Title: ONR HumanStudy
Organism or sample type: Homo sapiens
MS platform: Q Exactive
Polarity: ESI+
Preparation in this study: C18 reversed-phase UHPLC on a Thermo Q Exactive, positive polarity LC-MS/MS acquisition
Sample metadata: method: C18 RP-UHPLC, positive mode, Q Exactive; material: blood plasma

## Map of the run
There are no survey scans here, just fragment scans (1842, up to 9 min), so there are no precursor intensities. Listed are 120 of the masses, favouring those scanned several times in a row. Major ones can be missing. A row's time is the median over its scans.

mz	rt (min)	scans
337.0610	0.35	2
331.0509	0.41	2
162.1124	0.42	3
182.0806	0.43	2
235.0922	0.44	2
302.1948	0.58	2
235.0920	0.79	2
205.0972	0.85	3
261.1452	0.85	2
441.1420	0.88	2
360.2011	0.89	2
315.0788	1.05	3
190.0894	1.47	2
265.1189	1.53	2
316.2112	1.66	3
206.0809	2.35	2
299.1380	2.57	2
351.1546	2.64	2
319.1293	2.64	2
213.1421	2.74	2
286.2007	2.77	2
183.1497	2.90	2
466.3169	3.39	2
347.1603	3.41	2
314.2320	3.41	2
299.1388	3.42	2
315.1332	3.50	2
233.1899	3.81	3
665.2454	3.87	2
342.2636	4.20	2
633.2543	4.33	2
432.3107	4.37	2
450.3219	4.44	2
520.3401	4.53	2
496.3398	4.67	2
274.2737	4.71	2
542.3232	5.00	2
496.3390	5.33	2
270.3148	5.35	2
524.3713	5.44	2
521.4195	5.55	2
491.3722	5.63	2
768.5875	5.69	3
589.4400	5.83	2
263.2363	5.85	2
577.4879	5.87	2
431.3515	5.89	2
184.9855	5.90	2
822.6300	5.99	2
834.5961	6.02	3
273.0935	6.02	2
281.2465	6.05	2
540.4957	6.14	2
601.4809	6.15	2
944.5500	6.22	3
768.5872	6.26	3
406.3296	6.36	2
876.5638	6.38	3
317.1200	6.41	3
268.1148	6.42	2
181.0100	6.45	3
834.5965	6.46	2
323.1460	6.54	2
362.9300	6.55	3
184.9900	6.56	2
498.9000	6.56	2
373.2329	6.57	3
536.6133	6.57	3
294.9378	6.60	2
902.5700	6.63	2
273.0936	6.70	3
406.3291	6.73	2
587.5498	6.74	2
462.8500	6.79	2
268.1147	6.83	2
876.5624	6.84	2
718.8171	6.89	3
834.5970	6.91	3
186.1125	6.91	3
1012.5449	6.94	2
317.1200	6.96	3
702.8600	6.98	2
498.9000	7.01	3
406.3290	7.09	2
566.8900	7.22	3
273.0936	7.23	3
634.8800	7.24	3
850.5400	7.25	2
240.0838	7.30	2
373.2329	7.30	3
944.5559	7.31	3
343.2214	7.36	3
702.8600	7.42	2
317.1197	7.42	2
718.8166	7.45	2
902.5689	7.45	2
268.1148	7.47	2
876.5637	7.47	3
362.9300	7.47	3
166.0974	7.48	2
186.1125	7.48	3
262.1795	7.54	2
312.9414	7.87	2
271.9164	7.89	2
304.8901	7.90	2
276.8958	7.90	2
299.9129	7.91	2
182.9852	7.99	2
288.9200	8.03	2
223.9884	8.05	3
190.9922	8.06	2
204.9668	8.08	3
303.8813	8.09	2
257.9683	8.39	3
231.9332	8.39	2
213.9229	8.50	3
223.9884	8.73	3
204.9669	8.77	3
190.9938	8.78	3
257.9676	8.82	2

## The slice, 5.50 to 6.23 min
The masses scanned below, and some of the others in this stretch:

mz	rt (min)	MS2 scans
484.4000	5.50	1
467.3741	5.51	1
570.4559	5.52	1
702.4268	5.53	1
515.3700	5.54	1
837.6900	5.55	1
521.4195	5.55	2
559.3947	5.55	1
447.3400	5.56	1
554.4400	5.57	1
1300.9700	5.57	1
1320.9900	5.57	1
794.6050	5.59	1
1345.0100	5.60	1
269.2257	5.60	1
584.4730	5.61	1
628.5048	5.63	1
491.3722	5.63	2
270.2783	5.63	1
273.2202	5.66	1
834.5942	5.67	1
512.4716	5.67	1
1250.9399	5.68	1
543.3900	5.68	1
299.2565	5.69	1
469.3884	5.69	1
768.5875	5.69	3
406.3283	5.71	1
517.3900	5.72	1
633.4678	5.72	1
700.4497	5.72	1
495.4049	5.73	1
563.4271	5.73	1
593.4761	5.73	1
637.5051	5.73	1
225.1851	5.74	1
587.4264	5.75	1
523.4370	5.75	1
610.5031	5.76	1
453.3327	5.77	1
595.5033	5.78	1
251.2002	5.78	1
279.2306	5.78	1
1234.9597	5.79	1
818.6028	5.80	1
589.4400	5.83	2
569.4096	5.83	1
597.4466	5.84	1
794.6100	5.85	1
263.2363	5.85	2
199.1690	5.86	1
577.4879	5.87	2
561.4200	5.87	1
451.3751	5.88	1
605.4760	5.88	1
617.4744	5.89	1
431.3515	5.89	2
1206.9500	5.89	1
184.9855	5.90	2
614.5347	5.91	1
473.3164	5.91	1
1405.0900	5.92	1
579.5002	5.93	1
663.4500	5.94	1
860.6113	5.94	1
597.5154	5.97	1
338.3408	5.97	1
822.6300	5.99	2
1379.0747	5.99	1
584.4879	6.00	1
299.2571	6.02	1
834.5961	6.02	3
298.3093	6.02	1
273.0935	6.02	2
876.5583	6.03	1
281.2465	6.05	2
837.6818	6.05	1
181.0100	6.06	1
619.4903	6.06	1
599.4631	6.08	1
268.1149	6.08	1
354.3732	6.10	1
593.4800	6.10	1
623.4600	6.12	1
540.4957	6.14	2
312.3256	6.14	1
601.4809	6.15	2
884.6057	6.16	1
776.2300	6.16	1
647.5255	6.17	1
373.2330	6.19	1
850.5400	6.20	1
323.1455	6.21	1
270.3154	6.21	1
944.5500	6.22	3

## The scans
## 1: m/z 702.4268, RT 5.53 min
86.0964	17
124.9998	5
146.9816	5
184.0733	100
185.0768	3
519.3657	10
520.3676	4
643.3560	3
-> Composition C34H66NNaO10P+; not identified further. Class: Glycerophospholipids.
Fragment ions:
- 146.9816 = C2H5NaO4P+
- 86.0964 = C5H12N+

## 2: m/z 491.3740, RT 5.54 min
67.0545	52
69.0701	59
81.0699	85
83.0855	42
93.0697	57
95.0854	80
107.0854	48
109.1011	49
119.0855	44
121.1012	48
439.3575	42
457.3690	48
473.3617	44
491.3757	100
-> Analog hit: Panaxatriol | CC1(C)CCCC(C)(C2CCC3(C)C2C(O)CC2C4(C)CCC(O)C(C)(C)C4C(O)CC23C)O1 | [M+H-H2O]+ | delta +31.9898 | +O2. Ion formula C30H51O5+. Suggests two more oxygens. Treat the relationship as a lead only.
Fragment ions:
- 491.3757 = precursor
- 473.3617 = C30H49O4+ loss of H2O
- 121.1012 = C9H13+
- 119.0855 = C9H11+
- 109.1011 = C8H13+
- 107.0854 = C8H11+
- 95.0854 = C7H11+
- 93.0697 = C7H9+
- 83.0855 = C6H11+
- 81.0699 = C6H9+
- 69.0701 = C5H9+
- 67.0545 = C5H7+

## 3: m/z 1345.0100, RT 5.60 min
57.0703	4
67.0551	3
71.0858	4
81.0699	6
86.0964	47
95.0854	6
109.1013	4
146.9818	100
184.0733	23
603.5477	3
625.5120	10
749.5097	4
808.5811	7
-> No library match. No formula scored well. By mass alone: 95.0854 C7H11+, 86.0964 C5H12N+, 81.0699 C6H9+.

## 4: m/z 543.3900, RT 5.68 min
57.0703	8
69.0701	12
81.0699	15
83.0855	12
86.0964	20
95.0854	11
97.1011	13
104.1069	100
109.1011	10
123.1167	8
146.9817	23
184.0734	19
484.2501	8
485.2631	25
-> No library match. No formula scored well. By mass alone: 123.1167 C9H15+, 109.1011 C8H13+, 104.1069 C5H14NO+, 97.1011 C7H13+, 95.0854 C7H11+, 86.0964 C5H12N+, 83.0855 C6H11+, 81.0699 C6H9+, 69.0701 C5H9+, 57.0703 C4H9+.

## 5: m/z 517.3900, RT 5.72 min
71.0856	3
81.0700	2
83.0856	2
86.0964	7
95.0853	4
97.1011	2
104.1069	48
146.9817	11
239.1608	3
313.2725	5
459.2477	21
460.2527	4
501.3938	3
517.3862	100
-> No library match. No formula scored well. By mass alone: 104.1069 C5H14NO+, 95.0853 C7H11+, 86.0964 C5H12N+, 83.0856 C6H11+, 81.0700 C6H9+, 71.0856 C5H11+.

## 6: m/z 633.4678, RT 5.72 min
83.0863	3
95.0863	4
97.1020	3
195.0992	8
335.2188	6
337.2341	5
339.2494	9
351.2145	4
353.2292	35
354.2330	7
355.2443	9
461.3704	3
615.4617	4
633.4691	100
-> Tentative composition C36H66NaO7+. This scan alone may not settle the call.
Fragment ions:
- 633.4691 = precursor
- 615.4617 = C36H64NaO6+ loss of H2O
- 355.2443 = C18H36NaO5+
- 353.2292 = C18H34NaO5+
- 339.2494 = C18H36NaO4+
- 337.2341 = C18H34NaO4+
- 335.2188 = C18H32NaO4+
- 195.0992 = C9H16NaO3+
- 97.1020 = C7H13+
- 95.0863 = C7H11+
- 83.0863 = C6H11+

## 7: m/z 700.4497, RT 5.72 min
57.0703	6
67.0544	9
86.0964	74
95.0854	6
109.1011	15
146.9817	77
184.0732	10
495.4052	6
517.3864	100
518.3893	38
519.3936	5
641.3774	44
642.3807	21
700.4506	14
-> A weak lead: PC 27:1;O, C35H68NO9P, [M+Na]+.
Fragment ions:
- 700.4506 = precursor
- 641.3774 = C32H59NaO9P+ loss of C3H9N
- 495.4052 = C30H55O5+
- 146.9817 = C2H5NaO4P+
- 109.1011 = C8H13+
- 95.0854 = C7H11+
- 86.0964 = C5H12N+
- 67.0544 = C5H7+
- 57.0703 = C4H9+

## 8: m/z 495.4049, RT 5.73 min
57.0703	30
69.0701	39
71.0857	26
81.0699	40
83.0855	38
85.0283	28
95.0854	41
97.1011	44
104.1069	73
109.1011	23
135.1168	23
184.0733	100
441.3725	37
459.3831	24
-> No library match. No formula scored well. Mass differences fit 2 H2O to 459.3831, 3 H2O to 441.3725. By mass alone: 135.1168 C10H15+, 109.1011 C8H13+, 104.1069 C5H14NO+, 97.1011 C7H13+, 95.0854 C7H11+, 85.0283 C4H5O2+, 83.0855 C6H11+, 81.0699 C6H9+, 71.0857 C5H11+, 69.0701 C5H9+, 57.0703 C4H9+.

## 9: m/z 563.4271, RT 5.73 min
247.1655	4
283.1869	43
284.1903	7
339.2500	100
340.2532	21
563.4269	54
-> Tentative composition C32H60NaO6+.
Fragment ions:
- 563.4269 = precursor
- 339.2500 = C18H36NaO4+
- 283.1869 = C14H28NaO4+
- 247.1655 = C14H24NaO2+

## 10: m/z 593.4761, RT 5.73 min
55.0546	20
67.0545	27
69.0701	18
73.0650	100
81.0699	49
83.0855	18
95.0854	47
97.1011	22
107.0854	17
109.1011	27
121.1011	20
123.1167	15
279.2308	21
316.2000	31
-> Tentative composition C36H65O6+. This scan alone may not settle the call.
Fragment ions:
- 279.2308 = C18H31O2+
- 123.1167 = C9H15+
- 121.1011 = C9H13+
- 109.1011 = C8H13+
- 107.0854 = C8H11+
- 97.1011 = C7H13+
- 95.0854 = C7H11+
- 83.0855 = C6H11+
- 81.0699 = C6H9+
- 73.0650 = C4H9O+
- 69.0701 = C5H9+
- 67.0545 = C5H7+
- 55.0546 = C4H7+

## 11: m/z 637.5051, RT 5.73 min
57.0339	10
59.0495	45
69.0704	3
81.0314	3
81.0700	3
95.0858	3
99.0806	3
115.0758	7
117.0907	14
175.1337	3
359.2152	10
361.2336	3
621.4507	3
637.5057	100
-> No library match. No formula scored well. By mass alone: 115.0758 C6H11O2+, 99.0806 C6H11O+, 95.0858 C7H11+, 81.0700 C6H9+, 69.0704 C5H9+, 59.0495 C3H7O+, 57.0339 C3H5O+.

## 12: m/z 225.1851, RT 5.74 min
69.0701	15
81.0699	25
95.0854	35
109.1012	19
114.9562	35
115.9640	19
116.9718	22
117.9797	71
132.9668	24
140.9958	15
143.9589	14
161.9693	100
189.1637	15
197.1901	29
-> Composition C14H25O2+; not identified further. This scan alone may not settle the call. Some main peaks are unassigned, so the spectrum may be mixed.

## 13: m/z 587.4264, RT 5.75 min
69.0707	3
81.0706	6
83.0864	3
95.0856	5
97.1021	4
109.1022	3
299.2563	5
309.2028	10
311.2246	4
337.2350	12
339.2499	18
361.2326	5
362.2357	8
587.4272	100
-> Tentative composition C34H60NaO6+.
Fragment ions:
- 587.4272 = precursor
- 339.2499 = C18H36NaO4+
- 337.2350 = C18H34NaO4+
- 309.2028 = C16H30NaO4+
- 299.2563 = C18H35O3+
- 97.1021 = C7H13+
- 95.0856 = C7H11+
- 83.0864 = C6H11+
- 81.0706 = C6H9+
- 69.0707 = C5H9+

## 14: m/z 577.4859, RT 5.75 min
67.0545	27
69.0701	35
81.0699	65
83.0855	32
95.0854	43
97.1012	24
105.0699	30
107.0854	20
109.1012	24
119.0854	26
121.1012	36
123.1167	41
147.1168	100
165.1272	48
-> Tentative composition C36H65O5+. This scan alone may not settle the call.
Fragment ions:
- 165.1272 = C11H17O+
- 147.1168 = C11H15+
- 123.1167 = C9H15+
- 121.1012 = C9H13+
- 119.0854 = C9H11+
- 109.1012 = C8H13+
- 107.0854 = C8H11+
- 105.0699 = C8H9+
- 97.1012 = C7H13+
- 95.0854 = C7H11+
- 83.0855 = C6H11+
- 81.0699 = C6H9+
- 69.0701 = C5H9+
- 67.0545 = C5H7+

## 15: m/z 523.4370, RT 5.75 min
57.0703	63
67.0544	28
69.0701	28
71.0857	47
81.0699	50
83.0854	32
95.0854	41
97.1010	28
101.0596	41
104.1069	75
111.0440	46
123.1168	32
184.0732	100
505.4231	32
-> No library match. No formula scored well. By mass alone: 123.1168 C9H15+, 104.1069 C5H14NO+, 97.1010 C7H13+, 95.0854 C7H11+, 83.0854 C6H11+, 81.0699 C6H9+, 71.0857 C5H11+, 69.0701 C5H9+, 67.0544 C5H7+, 57.0703 C4H9+.

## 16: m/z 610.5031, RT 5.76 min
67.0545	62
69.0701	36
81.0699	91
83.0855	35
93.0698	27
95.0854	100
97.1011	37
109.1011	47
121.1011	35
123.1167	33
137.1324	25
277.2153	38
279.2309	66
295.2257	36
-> A weak lead: FA 36:4;O4, C36H64O6, [M+NH4]+.
Fragment ions:
- 295.2257 = C18H31O3+
- 279.2309 = C18H31O2+
- 277.2153 = C18H29O2+
- 137.1324 = C10H17+
- 123.1167 = C9H15+
- 121.1011 = C9H13+
- 109.1011 = C8H13+
- 97.1011 = C7H13+
- 95.0854 = C7H11+
- 93.0698 = C7H9+
- 83.0855 = C6H11+
- 81.0699 = C6H9+
- 69.0701 = C5H9+
- 67.0545 = C5H7+

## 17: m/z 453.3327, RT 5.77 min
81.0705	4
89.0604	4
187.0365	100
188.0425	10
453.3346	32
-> Tentative composition C28H46NaO3+.
Fragment ions:
- 453.3346 = precursor
- 187.0365 = C9H8NaO3+
Ranked candidates for C28H46O3 [M+Na]+:
- 18% Cc1cc(O)c(C=O)c2c1OC(C)(CCCC(C)CCCC(C)CCCC(C)C)CC2
- 10% CC1=C(C)C2=C(CCC(C)(CCCC(C)CCCC(C)CCCC(C)C)O2)C(=O)C1=O
- 7% Cc1c(O)cc2c(c1C=O)OC(C)(CCCC(C)CCCC(C)CCCC(C)C)CC2
- 6% CC(=CCC1=C(O)C(C)=C(C)C(=O)C1=O)CCCC(C)CCCC(C)CCCC(C)C
- 5% CC(=O)c1c(O)ccc2c1OC(C)(CCCC(C)CCCC(C)CCCC(C)C)CC2
- 54% something else

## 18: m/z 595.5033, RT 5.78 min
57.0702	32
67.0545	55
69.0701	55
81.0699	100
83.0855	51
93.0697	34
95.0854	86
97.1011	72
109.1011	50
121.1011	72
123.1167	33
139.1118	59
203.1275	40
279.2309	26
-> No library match. Formula candidates: C35H67N2O5+ 0.57. Assuming C35H67N2O5+: assigned product ions: 279.2309 C18H31O2+, 203.1275 C10H19O4+, 139.1118 C9H15O+, 123.1167 C9H15+, 121.1011 C9H13+, 109.1011 C8H13+, 97.1011 C7H13+, 95.0854 C7H11+, 93.0697 C7H9+, 83.0855 C6H11+, 81.0699 C6H9+, 69.0701 C5H9+, 67.0545 C5H7+, 57.0702 C4H9+.

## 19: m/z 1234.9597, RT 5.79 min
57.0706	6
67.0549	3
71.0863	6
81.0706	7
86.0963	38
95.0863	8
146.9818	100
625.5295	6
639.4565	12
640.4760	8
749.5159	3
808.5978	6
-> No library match. No formula scored well. By mass alone: 95.0863 C7H11+, 86.0963 C5H12N+, 81.0706 C6H9+, 71.0863 C5H11+, 57.0706 C4H9+.

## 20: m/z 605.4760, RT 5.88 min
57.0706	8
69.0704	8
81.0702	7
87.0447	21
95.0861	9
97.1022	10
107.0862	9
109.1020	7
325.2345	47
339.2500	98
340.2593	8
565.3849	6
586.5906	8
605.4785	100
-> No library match. No formula scored well. By mass alone: 109.1020 C8H13+, 107.0862 C8H11+, 95.0861 C7H11+, 87.0447 C4H7O2+, 81.0702 C6H9+, 69.0704 C5H9+, 57.0706 C4H9+.

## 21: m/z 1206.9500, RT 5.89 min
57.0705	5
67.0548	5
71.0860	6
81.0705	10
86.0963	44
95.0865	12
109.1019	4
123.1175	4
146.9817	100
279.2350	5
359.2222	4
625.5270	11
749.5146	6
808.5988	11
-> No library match. No formula scored well. By mass alone: 86.0963 C5H12N+, 81.0705 C6H9+, 71.0860 C5H11+.

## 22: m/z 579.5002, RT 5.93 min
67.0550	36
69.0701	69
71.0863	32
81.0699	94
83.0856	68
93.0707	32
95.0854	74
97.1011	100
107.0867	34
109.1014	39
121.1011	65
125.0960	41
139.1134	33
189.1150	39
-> Tentative composition C36H67O5+. Another ion of the same compound would help confirm this.
Fragment ions:
- 125.0960 = C8H13O+
- 121.1011 = C9H13+
- 109.1014 = C8H13+
- 97.1011 = C7H13+
- 95.0854 = C7H11+
- 93.0707 = C7H9+
- 83.0856 = C6H11+
- 81.0699 = C6H9+
- 71.0863 = C5H11+
- 69.0701 = C5H9+
- 67.0550 = C5H7+

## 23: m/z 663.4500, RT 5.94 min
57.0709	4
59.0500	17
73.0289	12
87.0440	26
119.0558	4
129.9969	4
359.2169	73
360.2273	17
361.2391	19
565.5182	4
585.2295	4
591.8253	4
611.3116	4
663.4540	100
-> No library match. No formula scored well. By mass alone: 87.0440 C4H7O2+, 73.0289 C3H5O2+, 59.0500 C3H7O+.

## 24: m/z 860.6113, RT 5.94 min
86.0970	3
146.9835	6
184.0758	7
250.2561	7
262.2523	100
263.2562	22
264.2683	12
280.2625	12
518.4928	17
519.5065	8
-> A weak lead: Hex2Cer 34:2;O2, C46H85NO13, [M+H]+.
Fragment ions:
- 518.4928 = C34H64NO2+
- 280.2625 = C18H34NO+
- 264.2683 = C18H34N+
- 262.2523 = C18H32N+
- 184.0758 = C12H10NO+

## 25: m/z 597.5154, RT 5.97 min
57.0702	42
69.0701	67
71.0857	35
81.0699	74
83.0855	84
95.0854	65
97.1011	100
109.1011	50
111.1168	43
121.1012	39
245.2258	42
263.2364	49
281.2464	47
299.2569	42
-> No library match. No formula scored well. By mass alone: 121.1012 C9H13+, 111.1168 C8H15+, 109.1011 C8H13+, 97.1011 C7H13+, 95.0854 C7H11+, 83.0855 C6H11+, 81.0699 C6H9+, 71.0857 C5H11+, 69.0701 C5H9+, 57.0702 C4H9+.

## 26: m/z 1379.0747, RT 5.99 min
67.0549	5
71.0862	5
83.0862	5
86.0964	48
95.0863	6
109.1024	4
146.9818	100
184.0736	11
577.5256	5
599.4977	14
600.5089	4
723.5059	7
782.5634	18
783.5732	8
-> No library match. No formula scored well. By mass alone: 95.0863 C7H11+, 86.0964 C5H12N+, 83.0862 C6H11+.

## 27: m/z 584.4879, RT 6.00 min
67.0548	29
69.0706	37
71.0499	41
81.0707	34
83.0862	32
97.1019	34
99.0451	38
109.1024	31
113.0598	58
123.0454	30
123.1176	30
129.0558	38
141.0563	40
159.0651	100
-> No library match. Formula candidates: C34H66NO6+ 0.67. Assuming C34H66NO6+: assigned ions: 159.0651 C7H11O4+, 123.1176 C9H15+, 113.0598 C6H9O2+, 97.1019 C7H13+, 83.0862 C6H11+, 81.0707 C6H9+, 71.0499 C4H7O+, 69.0706 C5H9+, 67.0548 C5H7+.

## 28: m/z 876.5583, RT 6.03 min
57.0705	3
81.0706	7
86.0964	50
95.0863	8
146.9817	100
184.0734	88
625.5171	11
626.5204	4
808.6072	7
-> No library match. No formula scored well. By mass alone: 95.0863 C7H11+, 86.0964 C5H12N+, 81.0706 C6H9+.

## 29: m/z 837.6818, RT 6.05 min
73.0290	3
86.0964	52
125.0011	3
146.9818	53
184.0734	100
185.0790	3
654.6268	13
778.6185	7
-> Tentative composition C47H95N2NaO6P+.
Fragment ions:
- 146.9818 = C2H5NaO4P+
- 86.0964 = C5H12N+

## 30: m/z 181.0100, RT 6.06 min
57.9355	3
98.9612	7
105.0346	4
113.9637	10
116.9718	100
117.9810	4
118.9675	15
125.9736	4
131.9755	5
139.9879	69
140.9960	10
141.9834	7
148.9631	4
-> Reads as inorganic or metal-containing ion.

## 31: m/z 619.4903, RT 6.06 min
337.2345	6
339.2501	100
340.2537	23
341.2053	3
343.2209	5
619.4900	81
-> Tentative composition C36H68NaO6+.
Fragment ions:
- 619.4900 = precursor
- 339.2501 = C18H36NaO4+
- 337.2345 = C18H34NaO4+

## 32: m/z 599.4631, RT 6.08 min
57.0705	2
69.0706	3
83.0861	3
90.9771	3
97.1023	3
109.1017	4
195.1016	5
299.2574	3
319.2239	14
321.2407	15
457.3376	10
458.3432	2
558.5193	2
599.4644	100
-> Tentative composition C36H64NaO5+.
Fragment ions:
- 599.4644 = precursor
- 319.2239 = C18H32NaO3+
- 299.2574 = C18H35O3+
- 195.1016 = C11H15O3+
- 109.1017 = C8H13+
- 83.0861 = C6H11+
- 69.0706 = C5H9+
- 57.0705 = C4H9+

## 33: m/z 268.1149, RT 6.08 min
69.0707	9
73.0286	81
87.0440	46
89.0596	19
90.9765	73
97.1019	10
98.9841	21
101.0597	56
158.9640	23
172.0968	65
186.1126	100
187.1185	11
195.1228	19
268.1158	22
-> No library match. No formula scored well. By mass alone: 97.1019 C7H13+, 89.0596 C4H9O2+, 87.0440 C4H7O2+, 73.0286 C3H5O2+, 69.0707 C5H9+.

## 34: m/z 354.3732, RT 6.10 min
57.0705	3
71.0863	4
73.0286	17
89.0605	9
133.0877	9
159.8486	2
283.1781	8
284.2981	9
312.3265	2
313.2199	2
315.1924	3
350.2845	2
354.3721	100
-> Tentative composition C23H48NO+. This scan alone may not settle the call.

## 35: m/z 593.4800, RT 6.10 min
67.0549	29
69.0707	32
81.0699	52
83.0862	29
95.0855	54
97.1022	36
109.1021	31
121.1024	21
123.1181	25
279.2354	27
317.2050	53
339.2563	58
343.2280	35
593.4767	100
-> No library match. No formula scored well. By mass alone: 95.0855 C7H11+, 83.0862 C6H11+, 81.0699 C6H9+, 69.0707 C5H9+, 67.0549 C5H7+.

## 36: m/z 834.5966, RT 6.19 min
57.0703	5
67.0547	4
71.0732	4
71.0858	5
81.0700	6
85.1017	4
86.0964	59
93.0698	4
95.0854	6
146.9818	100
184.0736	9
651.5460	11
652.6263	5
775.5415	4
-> Likely formula C46H86NO8P ([M+Na]+, ion C46H86NNaO8P+).
Fragment ions:
- 652.6263 = C41H82NO4+
- 146.9818 = C2H5NaO4P+
- 95.0854 = C7H11+
- 93.0698 = C7H9+
- 86.0964 = C5H12N+
- 81.0700 = C6H9+
- 71.0858 = C5H11+
- 67.0547 = C5H7+
- 57.0703 = C4H9+

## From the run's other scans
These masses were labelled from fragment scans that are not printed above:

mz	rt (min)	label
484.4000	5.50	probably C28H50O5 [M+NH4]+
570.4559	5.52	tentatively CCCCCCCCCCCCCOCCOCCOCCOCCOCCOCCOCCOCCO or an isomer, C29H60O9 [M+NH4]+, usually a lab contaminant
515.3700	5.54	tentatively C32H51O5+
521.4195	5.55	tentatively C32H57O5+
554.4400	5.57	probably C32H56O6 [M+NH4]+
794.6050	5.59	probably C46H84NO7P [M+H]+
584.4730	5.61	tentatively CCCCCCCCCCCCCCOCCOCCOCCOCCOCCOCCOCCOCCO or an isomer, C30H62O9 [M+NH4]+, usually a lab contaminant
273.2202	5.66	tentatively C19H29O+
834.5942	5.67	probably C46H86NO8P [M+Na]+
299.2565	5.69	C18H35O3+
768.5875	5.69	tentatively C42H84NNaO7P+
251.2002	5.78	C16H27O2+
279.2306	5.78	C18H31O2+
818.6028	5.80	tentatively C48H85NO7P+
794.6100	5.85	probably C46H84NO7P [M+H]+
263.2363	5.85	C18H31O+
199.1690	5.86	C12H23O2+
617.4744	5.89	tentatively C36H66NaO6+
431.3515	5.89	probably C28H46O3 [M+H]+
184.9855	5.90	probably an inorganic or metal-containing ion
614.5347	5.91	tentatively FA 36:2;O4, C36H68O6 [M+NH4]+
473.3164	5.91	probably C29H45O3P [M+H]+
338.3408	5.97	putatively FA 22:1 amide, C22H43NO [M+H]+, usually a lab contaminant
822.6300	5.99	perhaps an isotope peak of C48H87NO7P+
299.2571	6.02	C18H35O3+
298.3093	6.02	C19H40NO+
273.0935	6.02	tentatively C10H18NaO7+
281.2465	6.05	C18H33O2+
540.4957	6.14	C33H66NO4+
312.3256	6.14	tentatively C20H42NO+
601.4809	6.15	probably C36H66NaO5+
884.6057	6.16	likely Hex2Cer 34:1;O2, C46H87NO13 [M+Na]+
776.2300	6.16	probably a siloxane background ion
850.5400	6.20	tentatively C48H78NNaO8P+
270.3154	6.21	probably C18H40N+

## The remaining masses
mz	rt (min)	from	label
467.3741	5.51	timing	probably [M+H]+ of the molecule that gives 484.4000 (C28H50O5)
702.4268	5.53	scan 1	C34H66NNaO10P+
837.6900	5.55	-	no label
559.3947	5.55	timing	probably [M+Na]+ of the molecule that gives 554.4400 (C32H56O6)
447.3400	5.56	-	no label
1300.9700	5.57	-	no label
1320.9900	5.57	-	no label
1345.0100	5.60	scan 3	no label
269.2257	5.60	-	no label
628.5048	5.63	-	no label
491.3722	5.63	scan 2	C30H51O5+
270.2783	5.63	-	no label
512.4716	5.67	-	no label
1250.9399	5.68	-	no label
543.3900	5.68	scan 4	no label
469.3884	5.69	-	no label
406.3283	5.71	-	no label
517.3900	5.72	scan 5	no label
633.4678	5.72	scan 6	tentatively C36H66NaO7+
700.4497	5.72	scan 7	tentatively PC 27:1;O, C35H68NO9P [M+Na]+
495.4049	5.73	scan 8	no label
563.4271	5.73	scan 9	tentatively C32H60NaO6+
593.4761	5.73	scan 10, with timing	probably [M+H]+ of the molecule that gives 610.5031 (tentatively FA 36:4;O4)
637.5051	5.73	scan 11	no label
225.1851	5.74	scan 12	probably C14H25O2+ (the spectrum may be mixed)
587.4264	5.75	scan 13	tentatively C34H60NaO6+
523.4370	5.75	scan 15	no label
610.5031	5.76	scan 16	tentatively FA 36:4;O4, C36H64O6 [M+NH4]+
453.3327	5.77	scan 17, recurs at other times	tentatively C28H46NaO3+ (perhaps background, or a peak's tail)
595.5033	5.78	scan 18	no label
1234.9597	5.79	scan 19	no label
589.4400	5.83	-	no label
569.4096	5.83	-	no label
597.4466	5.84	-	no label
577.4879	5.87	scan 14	tentatively C36H65O5+
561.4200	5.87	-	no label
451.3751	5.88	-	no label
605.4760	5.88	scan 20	no label
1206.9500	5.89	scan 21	no label
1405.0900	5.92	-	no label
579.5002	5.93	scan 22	tentatively C36H67O5+
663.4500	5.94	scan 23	no label
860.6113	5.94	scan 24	tentatively Hex2Cer 34:2;O2, C46H85NO13 [M+H]+
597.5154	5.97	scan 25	no label
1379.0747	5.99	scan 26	no label
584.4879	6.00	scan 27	no label
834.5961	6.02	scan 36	probably C46H86NO8P [M+Na]+
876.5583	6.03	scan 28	no label
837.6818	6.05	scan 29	tentatively C47H95N2NaO6P+
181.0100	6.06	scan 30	probably an inorganic or metal-containing ion
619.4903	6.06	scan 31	tentatively C36H68NaO6+
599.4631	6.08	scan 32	tentatively C36H64NaO5+
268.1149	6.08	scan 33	no label
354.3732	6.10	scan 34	tentatively C23H48NO+
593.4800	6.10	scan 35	no label
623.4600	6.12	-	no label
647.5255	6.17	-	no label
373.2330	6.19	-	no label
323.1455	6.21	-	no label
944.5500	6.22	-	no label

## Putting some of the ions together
- At 5.50 min, 2 masses probably come from one molecule, C28H50O5: 484.4000 [M+NH4]+ and 467.3741 [M+H]+.
- At 5.57 min, 2 masses probably come from one molecule, C32H56O6: 554.4400 [M+NH4]+ and 559.3947 [M+Na]+.
- At 5.76 min, 2 masses probably come from one molecule, tentatively FA 36:4;O4 (C36H64O6): 610.5031 [M+NH4]+ and 593.4761 [M+H]+.